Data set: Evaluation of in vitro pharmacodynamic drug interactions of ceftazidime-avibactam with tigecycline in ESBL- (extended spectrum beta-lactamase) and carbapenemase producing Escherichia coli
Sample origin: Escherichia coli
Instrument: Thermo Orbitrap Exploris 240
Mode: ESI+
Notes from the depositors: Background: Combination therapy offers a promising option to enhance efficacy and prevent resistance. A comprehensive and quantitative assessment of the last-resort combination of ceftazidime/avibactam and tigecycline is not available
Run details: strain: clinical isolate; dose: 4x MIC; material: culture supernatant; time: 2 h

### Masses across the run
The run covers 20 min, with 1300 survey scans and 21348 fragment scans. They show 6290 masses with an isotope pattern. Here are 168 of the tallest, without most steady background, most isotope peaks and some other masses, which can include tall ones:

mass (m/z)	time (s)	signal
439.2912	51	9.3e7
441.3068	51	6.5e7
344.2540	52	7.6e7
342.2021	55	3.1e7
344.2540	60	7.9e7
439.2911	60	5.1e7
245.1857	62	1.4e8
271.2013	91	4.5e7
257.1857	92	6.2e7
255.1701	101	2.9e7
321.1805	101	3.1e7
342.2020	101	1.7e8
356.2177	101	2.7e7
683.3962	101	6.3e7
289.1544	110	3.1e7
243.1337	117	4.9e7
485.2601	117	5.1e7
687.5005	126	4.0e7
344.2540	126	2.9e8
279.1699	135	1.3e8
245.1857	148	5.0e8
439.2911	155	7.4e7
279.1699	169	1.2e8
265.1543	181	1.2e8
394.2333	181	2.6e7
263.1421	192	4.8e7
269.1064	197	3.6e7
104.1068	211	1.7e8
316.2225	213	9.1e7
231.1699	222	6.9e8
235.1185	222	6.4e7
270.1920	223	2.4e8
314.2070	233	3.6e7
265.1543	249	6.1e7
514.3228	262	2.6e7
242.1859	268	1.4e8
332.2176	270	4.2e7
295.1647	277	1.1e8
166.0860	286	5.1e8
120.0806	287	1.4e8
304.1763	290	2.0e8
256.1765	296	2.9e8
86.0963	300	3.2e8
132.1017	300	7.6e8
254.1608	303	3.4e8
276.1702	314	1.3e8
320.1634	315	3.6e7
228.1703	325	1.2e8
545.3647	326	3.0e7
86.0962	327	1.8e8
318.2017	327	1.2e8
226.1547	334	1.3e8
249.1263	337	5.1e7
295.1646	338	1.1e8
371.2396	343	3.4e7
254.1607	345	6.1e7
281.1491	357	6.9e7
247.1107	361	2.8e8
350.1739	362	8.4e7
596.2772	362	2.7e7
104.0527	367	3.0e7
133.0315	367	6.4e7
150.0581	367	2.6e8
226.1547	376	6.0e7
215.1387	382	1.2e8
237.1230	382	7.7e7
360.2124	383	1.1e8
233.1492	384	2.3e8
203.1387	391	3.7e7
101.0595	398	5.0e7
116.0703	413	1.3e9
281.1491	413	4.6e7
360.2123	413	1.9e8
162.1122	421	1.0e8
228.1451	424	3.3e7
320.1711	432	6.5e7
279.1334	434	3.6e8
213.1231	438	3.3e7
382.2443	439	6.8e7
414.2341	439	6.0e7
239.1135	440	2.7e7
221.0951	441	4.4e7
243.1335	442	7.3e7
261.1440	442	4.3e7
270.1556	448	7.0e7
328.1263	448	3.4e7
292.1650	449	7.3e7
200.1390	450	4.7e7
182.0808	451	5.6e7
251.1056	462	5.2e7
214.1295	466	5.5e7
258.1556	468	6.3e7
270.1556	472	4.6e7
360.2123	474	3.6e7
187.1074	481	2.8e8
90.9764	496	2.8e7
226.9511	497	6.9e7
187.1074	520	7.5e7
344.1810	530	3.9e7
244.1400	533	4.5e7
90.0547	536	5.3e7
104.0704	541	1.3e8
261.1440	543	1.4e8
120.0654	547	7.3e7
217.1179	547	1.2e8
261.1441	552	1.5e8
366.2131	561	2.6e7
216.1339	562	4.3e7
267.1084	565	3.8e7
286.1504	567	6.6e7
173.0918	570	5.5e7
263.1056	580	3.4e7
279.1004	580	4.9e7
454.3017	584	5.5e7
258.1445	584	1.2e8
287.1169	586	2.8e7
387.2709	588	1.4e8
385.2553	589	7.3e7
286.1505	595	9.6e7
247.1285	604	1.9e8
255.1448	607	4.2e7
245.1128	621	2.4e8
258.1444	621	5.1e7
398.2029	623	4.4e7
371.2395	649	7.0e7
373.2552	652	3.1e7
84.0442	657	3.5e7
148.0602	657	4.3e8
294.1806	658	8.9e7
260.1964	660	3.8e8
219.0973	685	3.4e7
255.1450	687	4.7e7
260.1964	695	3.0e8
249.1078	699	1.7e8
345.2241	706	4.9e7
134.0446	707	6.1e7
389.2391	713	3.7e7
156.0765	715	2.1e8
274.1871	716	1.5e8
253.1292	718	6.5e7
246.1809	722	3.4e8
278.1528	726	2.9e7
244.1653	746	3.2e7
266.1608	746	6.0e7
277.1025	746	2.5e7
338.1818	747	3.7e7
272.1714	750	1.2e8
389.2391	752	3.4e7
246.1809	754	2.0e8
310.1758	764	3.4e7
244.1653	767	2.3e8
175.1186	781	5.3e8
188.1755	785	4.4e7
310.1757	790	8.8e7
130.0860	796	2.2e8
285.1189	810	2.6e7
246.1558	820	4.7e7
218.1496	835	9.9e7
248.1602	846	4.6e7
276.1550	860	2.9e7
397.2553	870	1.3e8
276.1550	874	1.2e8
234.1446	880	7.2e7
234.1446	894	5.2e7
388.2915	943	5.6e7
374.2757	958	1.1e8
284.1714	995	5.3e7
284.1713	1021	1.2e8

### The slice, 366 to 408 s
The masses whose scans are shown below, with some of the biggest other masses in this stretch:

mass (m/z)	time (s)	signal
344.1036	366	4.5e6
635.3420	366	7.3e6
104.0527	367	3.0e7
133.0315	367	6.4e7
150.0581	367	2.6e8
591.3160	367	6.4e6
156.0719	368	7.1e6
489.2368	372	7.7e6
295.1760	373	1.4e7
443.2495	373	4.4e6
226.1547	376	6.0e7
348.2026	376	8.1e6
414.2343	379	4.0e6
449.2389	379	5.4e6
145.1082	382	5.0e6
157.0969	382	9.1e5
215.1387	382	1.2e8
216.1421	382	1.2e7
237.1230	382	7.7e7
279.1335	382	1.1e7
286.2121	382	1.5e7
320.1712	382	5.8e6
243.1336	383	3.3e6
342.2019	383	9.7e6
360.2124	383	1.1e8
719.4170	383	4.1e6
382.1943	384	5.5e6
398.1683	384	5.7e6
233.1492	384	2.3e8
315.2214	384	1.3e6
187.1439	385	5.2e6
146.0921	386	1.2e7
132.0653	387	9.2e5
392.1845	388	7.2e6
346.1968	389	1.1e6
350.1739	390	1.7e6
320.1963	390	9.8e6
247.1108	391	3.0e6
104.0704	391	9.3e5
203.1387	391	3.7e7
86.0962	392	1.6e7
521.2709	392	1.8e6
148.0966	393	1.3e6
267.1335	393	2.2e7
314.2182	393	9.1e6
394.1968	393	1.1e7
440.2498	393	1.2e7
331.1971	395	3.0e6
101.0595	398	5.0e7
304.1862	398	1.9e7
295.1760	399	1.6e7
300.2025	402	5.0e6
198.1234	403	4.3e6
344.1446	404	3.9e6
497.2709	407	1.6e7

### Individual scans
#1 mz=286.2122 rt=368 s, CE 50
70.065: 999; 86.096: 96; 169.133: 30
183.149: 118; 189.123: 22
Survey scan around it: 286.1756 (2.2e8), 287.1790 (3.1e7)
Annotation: Likely formula C14H27N3O3 ([M+H]+, ion C14H28N3O3+). Confidence 0.96. Likely class: Carboxylic acids and derivatives.
Assigned peaks: 183.149 C10H19N2O+ (loss of C4H9NO2); 86.096 C5H12N+; 70.065 C4H8N+

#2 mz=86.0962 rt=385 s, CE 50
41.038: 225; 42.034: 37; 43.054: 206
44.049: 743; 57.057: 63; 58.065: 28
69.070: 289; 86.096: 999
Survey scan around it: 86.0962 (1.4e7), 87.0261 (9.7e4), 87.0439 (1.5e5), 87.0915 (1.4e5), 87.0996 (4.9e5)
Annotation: Ion formula C5H12N+; adduct and structure open. Confidence 1.00.
Assigned peaks: 86.096 precursor; 69.070 C5H9+ (loss of NH3); 44.049 C2H6N+ (loss of C3H6); 43.054 C3H7+ (loss of C2H5N); 42.034 C2H4N+ (loss of C3H8); 41.038 C3H5+ (loss of C2H7N)

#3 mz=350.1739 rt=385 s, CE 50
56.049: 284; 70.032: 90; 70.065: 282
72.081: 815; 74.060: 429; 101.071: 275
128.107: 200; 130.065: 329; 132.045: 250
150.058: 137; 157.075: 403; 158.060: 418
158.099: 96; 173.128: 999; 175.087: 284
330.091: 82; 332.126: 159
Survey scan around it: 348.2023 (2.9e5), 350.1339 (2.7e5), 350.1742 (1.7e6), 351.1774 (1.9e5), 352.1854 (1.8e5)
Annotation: Likely formula C14H27N3O5S ([M+H]+, ion C14H28N3O5S+). Confidence 0.99. Likely class: Carboxylic acids and derivatives.
Ranked candidates for C14H27N3O5S [M+H]+: Thr-Val-Met, CSCCC(NC(=O)C(NC(=O)C(N)C(C)O)C(C)C)C(=O)O (0.49); Val-Thr-Met, CSCCC(NC(=O)C(NC(=O)C(N)C(C)C)C(C)O)C(=O)O (0.03); something else (0.48)
Assigned peaks: 175.087 C10H11N2O+; 173.128 C8H17N2O2+ (loss of C6H11NO3S); 158.099 C8H16NS+ (loss of C6H12N2O5); 158.060 C10H8NO+; 157.075 C10H9N2+; 150.058 C5H12NO2S+; 132.045 C8H6NO+; 130.065 C9H8N+; 128.107 C7H14NO+; 101.071 C4H9N2O+; 74.060 C3H8NO+; 72.081 C4H10N+; 70.065 C4H8N+; 56.049 C3H6N+

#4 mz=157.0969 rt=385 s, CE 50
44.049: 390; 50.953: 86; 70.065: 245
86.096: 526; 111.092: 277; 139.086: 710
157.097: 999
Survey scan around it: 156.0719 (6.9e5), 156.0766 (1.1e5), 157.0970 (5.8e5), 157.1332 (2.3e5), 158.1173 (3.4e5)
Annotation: Likely formula C7H12N2O2 ([M+H]+, ion C7H13N2O2+). Confidence 0.98.
Assigned peaks: 157.097 precursor; 139.086 C7H11N2O+ (loss of H2O); 111.092 C6H11N2+ (loss of CH2O2); 86.096 C5H12N+ (loss of C2HNO2); 70.065 C4H8N+ (loss of C3H5NO2); 44.049 C2H6N+ (loss of C5H7NO2)

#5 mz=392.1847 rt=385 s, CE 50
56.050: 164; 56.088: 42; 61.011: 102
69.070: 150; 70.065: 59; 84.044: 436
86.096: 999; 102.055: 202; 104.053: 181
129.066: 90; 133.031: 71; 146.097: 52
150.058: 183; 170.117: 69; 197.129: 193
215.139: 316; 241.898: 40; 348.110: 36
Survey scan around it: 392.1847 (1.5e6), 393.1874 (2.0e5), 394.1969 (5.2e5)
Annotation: Likely formula C16H29N3O6S ([M+H]+, ion C16H30N3O6S+). Confidence 1.00. Likely class: Polypeptides.
Ranked candidates for C16H29N3O6S [M+H]+: Glu-Ile-Met, CCC(C)C(NC(=O)C(N)CCC(=O)O)C(=O)NC(CCSC)C(=O)O (0.46); Glu-Leu-Met, CSCCC(NC(=O)C(CC(C)C)NC(=O)C(N)CCC(=O)O)C(=O)O (0.07); something else (0.47)
Assigned peaks: 215.139 C10H19N2O3+ (loss of C6H11NO3S); 197.129 C10H17N2O2+ (loss of C6H13NO4S); 170.117 C9H16NO2+; 150.058 C5H12NO2S+; 146.097 C10H12N+; 133.031 C5H9O2S+; 129.066 C5H9N2O2+; 104.053 C4H10NS+; 102.055 C4H8NO2+; 86.096 C5H12N+; 84.044 C4H6NO+; 70.065 C4H8N+; 69.070 C5H9+; 61.011 C2H5S+; 56.050 C3H6N+

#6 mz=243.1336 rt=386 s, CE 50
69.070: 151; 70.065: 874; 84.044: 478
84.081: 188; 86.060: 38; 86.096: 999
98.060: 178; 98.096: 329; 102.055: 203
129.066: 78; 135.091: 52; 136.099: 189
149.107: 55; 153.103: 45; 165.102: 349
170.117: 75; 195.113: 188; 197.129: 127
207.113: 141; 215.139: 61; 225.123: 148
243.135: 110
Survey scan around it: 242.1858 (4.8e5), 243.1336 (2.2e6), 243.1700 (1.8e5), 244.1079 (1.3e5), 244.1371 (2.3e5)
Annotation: Ion formula C11H19N2O4+; adduct and structure open. Confidence 0.99.
Ranked candidates for C11H18N2O4 [M+H]+: CC(C)CC1NC(=O)C(CCC(=O)O)NC1=O (0.13); 3-(5-butan-2-yl-3,6-dioxopiperazin-2-yl)propanoic acid, CCC(C)C1NC(=O)C(CCC(=O)O)NC1=O (0.09); Matsudipeptide B, CCC(C)C1NC(=O)C2(OO)CCCN2C1=O (0.07); Actinozine A, CC(C)CC1NC(=O)C2(OO)CCCN2C1=O (0.04); something else (0.67)
Assigned peaks: 243.135 precursor; 225.123 C11H17N2O3+ (loss of H2O); 215.139 C10H19N2O3+ (loss of CO); 207.113 C11H15N2O2+ (loss of 2 H2O); 197.129 C10H17N2O2+ (loss of CH2O2); 195.113 C10H15N2O2+ (loss of CH4O2); 170.117 C9H16NO2+ (loss of C2H3NO2); 165.102 C9H13N2O+ (loss of C2H6O3); 153.103 C8H13N2O+ (loss of C3H6O3); 149.107 C9H13N2+ (loss of C2H6O4); 136.099 C8H12N2+•; 135.091 C8H11N2+ (loss of C3H8O4); 129.066 C5H9N2O2+ (loss of C6H10O2); 102.055 C4H8NO2+ (loss of C7H11NO2); 98.096 C6H12N+ (loss of C5H7NO4); 98.060 C5H8NO+ (loss of C6H11NO3); 86.096 C5H12N+ (loss of C6H7NO4); 84.081 C5H10N+ (loss of C6H9NO4); 84.044 C4H6NO+ (loss of C7H13NO3); 70.065 C4H8N+ (loss of C7H11NO4); 69.070 C5H9+ (loss of C6H10N2O4)

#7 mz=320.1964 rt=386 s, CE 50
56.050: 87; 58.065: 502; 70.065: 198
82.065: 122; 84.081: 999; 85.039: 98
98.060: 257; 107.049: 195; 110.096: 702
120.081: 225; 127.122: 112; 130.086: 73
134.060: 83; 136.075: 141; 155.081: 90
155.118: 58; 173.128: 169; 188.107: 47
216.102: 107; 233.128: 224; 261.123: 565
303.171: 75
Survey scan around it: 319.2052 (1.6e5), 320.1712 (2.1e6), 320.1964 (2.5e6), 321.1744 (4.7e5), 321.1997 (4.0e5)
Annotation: Ion formula probably C17H26N3O3+. Confidence 0.79.
Assigned peaks: 261.123 C14H17N2O3+ (loss of C3H9N); 233.128 C13H17N2O2+ (loss of C4H9NO); 216.102 C13H14NO2+ (loss of C4H12N2O); 188.107 C12H14NO+ (loss of C5H12N2O2); 173.128 C8H17N2O2+ (loss of C9H9NO); 155.118 C8H15N2O+ (loss of C9H11NO2); 155.081 C7H11N2O2+ (loss of C10H15NO); 136.075 C8H10NO+ (loss of C9H16N2O2); 134.060 C8H8NO+ (loss of C9H18N2O2); 130.086 C6H12NO2+ (loss of C11H14N2O); 127.122 C7H15N2+ (loss of C10H11NO3); 120.081 C8H10N+; 110.096 C7H12N+; 107.049 C7H7O+; 98.060 C5H8NO+; 85.039 C3H5N2O+; 84.081 C5H10N+; 82.065 C5H8N+; 70.065 C4H8N+; 58.065 C3H8N+; 56.050 C3H6N+

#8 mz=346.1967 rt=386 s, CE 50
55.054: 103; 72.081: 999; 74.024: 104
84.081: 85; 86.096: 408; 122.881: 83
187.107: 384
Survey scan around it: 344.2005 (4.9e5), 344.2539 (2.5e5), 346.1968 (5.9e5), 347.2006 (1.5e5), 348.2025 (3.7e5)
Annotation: Likely formula C15H27N3O6 ([M+H]+, ion C15H28N3O6+). Confidence 0.99. Likely class: Polypeptides.
Assigned peaks: 187.107 C8H15N2O3+ (loss of C7H13NO3); 86.096 C5H12N+; 84.081 C5H10N+; 74.024 C2H4NO2+; 72.081 C4H10N+; 55.054 C4H7+

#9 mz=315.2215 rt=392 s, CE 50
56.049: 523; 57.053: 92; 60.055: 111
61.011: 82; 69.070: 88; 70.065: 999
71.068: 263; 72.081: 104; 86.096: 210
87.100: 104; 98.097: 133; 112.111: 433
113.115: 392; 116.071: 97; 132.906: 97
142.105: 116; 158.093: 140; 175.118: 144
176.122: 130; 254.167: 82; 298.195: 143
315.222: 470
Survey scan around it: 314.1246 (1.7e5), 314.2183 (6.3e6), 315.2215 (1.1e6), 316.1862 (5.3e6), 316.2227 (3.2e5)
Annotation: Likely formula C14H27N5O3 ([M+H]+, ion C14H28N5O3+). What was isolated is the M+1 isotope of that ion. Confidence 0.76.

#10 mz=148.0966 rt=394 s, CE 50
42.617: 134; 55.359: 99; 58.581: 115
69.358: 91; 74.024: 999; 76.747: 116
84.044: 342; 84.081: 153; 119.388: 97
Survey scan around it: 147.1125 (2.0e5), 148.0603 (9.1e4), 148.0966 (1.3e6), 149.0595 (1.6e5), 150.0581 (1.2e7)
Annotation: Ion formula C6H14NO3+; adduct and structure open. Confidence 1.00. Likely class: Carboxylic acids and derivatives.
Assigned peaks: 84.081 C5H10N+ (loss of CH2O2 + H2O); 84.044 C4H6NO+; 74.024 C2H4NO2+ (loss of C4H10O)

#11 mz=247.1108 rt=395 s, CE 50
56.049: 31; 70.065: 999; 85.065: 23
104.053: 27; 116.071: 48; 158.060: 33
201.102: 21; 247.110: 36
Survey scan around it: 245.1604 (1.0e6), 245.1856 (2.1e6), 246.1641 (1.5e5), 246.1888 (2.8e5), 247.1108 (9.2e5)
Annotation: [M+H]+ of C10H18N2O3S; probably Methionylproline, CSCCC(N)C(=O)N1CCCC1C(=O)O or a near isomer. Confidence 0.72.
Assigned peaks: 247.110 precursor; 116.071 C5H10NO2+ (loss of C5H9NOS); 70.065 C4H8N+ (loss of C6H11NO3S)

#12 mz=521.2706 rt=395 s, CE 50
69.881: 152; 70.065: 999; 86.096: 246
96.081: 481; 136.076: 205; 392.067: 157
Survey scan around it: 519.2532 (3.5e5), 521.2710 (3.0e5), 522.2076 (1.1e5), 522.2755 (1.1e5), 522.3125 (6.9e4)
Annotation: Candidate ion formulas, none certain: C24H45N2O6S2+ 0.09. Fragments with one fitting formula: 136.076 C8H10NO+, 96.081 C6H10N+, 86.096 C5H12N+, 70.065 C4H8N+. Commonly read as 136.076 (tyrosine immonium), 86.096 (leucine or isoleucine immonium), 70.065 (proline immonium), though other structures fit.

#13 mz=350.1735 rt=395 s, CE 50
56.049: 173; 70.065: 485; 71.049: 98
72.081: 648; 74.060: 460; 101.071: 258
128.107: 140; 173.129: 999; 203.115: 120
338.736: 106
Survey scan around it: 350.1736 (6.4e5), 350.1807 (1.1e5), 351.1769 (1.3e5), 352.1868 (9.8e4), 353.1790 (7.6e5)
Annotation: [M+H]+ of C14H27N3O5S; a weak lead is Thr-Val-Met, CSCCC(NC(=O)C(NC(=O)C(N)C(C)O)C(C)C)C(=O)O or something close to it. Confidence 0.63. Likely class: Carboxylic acids and derivatives.
Assigned peaks: 173.129 C8H17N2O2+ (loss of C6H11NO3S); 128.107 C7H14NO+; 101.071 C4H9N2O+; 74.060 C3H8NO+; 72.081 C4H10N+; 71.049 C4H7O+; 70.065 C4H8N+; 56.049 C3H6N+

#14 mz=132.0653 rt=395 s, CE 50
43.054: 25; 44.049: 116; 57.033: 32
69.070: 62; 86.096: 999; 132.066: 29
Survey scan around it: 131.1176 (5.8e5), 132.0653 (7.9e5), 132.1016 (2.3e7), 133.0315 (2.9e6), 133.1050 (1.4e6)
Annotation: Ion formula C5H10NO3+; adduct and structure open. Much of the strong signal is not assigned to this ion. The spectrum may be mixed.

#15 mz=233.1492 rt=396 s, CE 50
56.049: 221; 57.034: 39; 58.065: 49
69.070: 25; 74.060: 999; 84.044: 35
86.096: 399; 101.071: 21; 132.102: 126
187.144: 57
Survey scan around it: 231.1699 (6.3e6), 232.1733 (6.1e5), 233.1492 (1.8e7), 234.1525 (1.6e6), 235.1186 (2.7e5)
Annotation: Likely formula C10H20N2O4 ([M+H]+, ion C10H21N2O4+). Confidence 0.99. Likely class: Carboxylic acids and derivatives.
Assigned peaks: 187.144 C9H19N2O2+ (loss of CH2O2); 132.102 C6H14NO2+ (loss of C4H7NO2); 86.096 C5H12N+ (loss of C5H9NO4); 74.060 C3H8NO+ (loss of C7H13NO3); 58.065 C3H8N+ (loss of C7H13NO4); 56.049 C3H6N+ (loss of C7H15NO4)

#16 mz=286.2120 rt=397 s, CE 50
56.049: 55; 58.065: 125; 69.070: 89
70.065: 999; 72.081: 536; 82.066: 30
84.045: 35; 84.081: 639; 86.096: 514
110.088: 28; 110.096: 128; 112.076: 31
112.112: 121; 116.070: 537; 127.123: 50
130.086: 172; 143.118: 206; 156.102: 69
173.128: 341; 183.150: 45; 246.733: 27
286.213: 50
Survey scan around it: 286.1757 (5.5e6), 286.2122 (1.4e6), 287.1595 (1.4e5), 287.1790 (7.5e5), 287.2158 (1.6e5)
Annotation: Ion formula probably C14H28N3O3+. Confidence 0.68. Likely class: Carboxylic acids and derivatives. The spectrum may be mixed.
Assigned peaks: 286.213 precursor; 183.150 C10H19N2O+ (loss of C4H9NO2); 173.128 C8H17N2O2+ (loss of C6H11NO); 156.102 C8H14NO2+ (loss of C6H14N2O); 143.118 C7H15N2O+ (loss of C7H13NO2); 130.086 C6H12NO2+ (loss of C8H16N2O); 127.123 C7H15N2+ (loss of C7H13NO3); 116.070 C5H10NO2+ (loss of C9H18N2O); 112.112 C7H14N+ (loss of C7H14N2O3); 110.096 C7H12N+ (loss of C7H16N2O3); 86.096 C5H12N+; 84.081 C5H10N+; 72.081 C4H10N+; 70.065 C4H8N+; 69.070 C5H9+; 58.065 C3H8N+; 56.049 C3H6N+

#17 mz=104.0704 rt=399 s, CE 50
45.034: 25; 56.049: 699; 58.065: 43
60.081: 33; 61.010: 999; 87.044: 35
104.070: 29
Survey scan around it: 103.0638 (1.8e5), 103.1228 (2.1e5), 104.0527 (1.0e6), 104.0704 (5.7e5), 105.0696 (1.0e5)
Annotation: Likely formula C4H9NO2 ([M+H]+, ion C4H10NO2+). Much of the strong signal is not assigned to this ion. The spectrum may be mixed.

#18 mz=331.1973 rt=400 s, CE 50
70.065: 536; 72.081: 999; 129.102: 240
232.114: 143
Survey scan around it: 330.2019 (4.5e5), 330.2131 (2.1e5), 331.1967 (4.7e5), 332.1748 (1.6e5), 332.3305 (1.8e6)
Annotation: Ion formula probably C14H27N4O5+. Confidence 0.63.
Assigned peaks: 129.102 C6H13N2O+; 72.081 C4H10N+; 70.065 C4H8N+

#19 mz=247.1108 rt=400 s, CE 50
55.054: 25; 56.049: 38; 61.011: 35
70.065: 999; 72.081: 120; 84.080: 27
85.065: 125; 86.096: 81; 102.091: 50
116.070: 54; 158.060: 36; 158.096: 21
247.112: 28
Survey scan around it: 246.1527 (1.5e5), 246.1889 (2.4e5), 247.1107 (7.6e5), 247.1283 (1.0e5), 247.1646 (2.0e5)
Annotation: [M+H]+ of C10H18N2O3S; probably Methionylproline, CSCCC(N)C(=O)N1CCCC1C(=O)O or a near isomer. Confidence 0.71. Likely class: Carboxylic acids and derivatives.
Assigned peaks: 247.112 precursor; 116.070 C5H10NO2+ (loss of C5H9NOS); 102.091 C5H12NO+ (loss of C5H7NO2S); 86.096 C5H12N+ (loss of C5H7NO3S); 85.065 C5H9O+ (loss of C5H10N2O2S); 72.081 C4H10N+ (loss of C6H9NO3S); 70.065 C4H8N+ (loss of C6H11NO3S)

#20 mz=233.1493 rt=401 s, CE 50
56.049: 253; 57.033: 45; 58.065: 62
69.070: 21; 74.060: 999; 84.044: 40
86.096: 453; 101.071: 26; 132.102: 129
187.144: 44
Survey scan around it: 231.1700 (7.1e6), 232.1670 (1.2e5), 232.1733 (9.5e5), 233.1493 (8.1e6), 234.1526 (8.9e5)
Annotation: Likely formula C10H20N2O4 ([M+H]+, ion C10H21N2O4+). Confidence 0.99. Likely class: Carboxylic acids and derivatives.
Assigned peaks: 187.144 C9H19N2O2+ (loss of CH2O2); 132.102 C6H14NO2+ (loss of C4H7NO2); 86.096 C5H12N+ (loss of C5H9NO4); 74.060 C3H8NO+ (loss of C7H13NO3); 58.065 C3H8N+ (loss of C7H13NO4); 57.033 C3H5O+ (loss of C7H16N2O3); 56.049 C3H6N+ (loss of C7H15NO4)

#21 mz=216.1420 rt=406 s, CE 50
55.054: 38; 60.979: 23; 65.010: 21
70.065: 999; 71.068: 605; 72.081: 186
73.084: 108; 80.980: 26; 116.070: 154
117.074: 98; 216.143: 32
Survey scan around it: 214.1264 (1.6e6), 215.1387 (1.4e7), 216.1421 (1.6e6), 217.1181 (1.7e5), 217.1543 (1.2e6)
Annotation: Likely formula C10H18N2O3 ([M+H]+, ion C10H19N2O3+). Confidence 0.93. Likely class: Carboxylic acids and derivatives. What was isolated is the M+1 isotope of that ion.

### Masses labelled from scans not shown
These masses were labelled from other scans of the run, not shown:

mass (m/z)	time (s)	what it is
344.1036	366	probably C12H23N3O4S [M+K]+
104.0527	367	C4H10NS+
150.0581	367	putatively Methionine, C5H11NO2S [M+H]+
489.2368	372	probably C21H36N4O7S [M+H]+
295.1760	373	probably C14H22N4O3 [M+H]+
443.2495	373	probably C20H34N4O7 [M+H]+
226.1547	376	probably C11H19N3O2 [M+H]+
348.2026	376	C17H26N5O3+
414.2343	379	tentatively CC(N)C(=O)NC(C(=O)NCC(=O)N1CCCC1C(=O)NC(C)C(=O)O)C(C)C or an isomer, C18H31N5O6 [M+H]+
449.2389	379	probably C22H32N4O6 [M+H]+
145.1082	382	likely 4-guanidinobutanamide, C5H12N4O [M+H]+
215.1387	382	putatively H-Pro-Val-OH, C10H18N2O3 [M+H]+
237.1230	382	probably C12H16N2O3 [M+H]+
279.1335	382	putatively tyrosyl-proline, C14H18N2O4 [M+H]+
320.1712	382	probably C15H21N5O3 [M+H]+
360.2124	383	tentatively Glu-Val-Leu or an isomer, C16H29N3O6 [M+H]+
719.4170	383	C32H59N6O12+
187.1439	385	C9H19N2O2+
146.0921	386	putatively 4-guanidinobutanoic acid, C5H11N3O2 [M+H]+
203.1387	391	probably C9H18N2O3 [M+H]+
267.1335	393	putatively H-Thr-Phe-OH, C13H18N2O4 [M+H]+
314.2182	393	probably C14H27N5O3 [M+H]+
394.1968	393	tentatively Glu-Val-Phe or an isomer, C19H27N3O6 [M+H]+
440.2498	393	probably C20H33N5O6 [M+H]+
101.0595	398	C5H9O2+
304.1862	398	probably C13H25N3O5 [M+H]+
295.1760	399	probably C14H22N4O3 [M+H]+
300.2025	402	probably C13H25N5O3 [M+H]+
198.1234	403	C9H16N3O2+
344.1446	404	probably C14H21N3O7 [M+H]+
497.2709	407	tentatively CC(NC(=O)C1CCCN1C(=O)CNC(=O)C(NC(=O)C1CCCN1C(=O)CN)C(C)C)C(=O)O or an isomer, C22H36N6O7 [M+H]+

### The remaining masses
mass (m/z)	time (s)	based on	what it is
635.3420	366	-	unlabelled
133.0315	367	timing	probably [M+H-NH3]+ of the molecule that gives 150.0581 (putatively Methionine)
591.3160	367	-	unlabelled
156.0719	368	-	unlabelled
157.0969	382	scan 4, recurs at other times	probably C7H12N2O2 [M+H]+ (perhaps background, or a peak's tail)
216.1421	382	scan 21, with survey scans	probably an isotope peak of 215.1387
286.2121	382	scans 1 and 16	probably C14H27N3O3 [M+H]+
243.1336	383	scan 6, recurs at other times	C11H19N2O4+ (perhaps background, or a peak's tail)
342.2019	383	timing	probably [M+H-H2O]+ of the molecule that gives 360.2124 (tentatively Glu-Val-Leu or an isomer)
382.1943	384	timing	probably [M+Na]+ of the molecule that gives 360.2124 (tentatively Glu-Val-Leu or an isomer)
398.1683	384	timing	probably [M+K]+ of the molecule that gives 360.2124 (tentatively Glu-Val-Leu or an isomer)
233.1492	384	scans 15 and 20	probably C10H20N2O4 [M+H]+
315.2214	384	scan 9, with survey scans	probably an isotope peak of 314.2182
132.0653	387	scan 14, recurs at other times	probably C5H10NO3+ (the spectrum may be mixed) (perhaps background, or a peak's tail)
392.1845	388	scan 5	probably C16H29N3O6S [M+H]+
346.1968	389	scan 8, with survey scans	probably an isotope peak of 344.2004, and not the ion that its scan alone suggests
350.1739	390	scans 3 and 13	tentatively Thr-Val-Met or an isomer, C14H27N3O5S [M+H]+
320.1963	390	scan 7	tentatively C17H26N3O3+
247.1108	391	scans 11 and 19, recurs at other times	likely Methionylproline or an isomer, C10H18N2O3S [M+H]+ (perhaps background, or a peak's tail)
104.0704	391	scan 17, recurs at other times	probably C4H9NO2 [M+H]+ (the spectrum may be mixed) (perhaps background, or a peak's tail)
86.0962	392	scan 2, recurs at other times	C5H12N+ (perhaps background, or a peak's tail)
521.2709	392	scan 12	unlabelled
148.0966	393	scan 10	C6H14NO3+
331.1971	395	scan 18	tentatively C14H27N4O5+

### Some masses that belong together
- At 367 s, 2 masses probably come from one molecule, putatively Methionine (C5H11NO2S): 150.0581 [M+H]+ and 133.0315 [M+H-NH3]+.
- At 383 s, 4 masses probably come from one molecule, tentatively Glu-Val-Leu or an isomer (C16H29N3O6): 360.2124 [M+H]+, 382.1943 [M+Na]+, 398.1683 [M+K]+ and 342.2019 [M+H-H2O]+.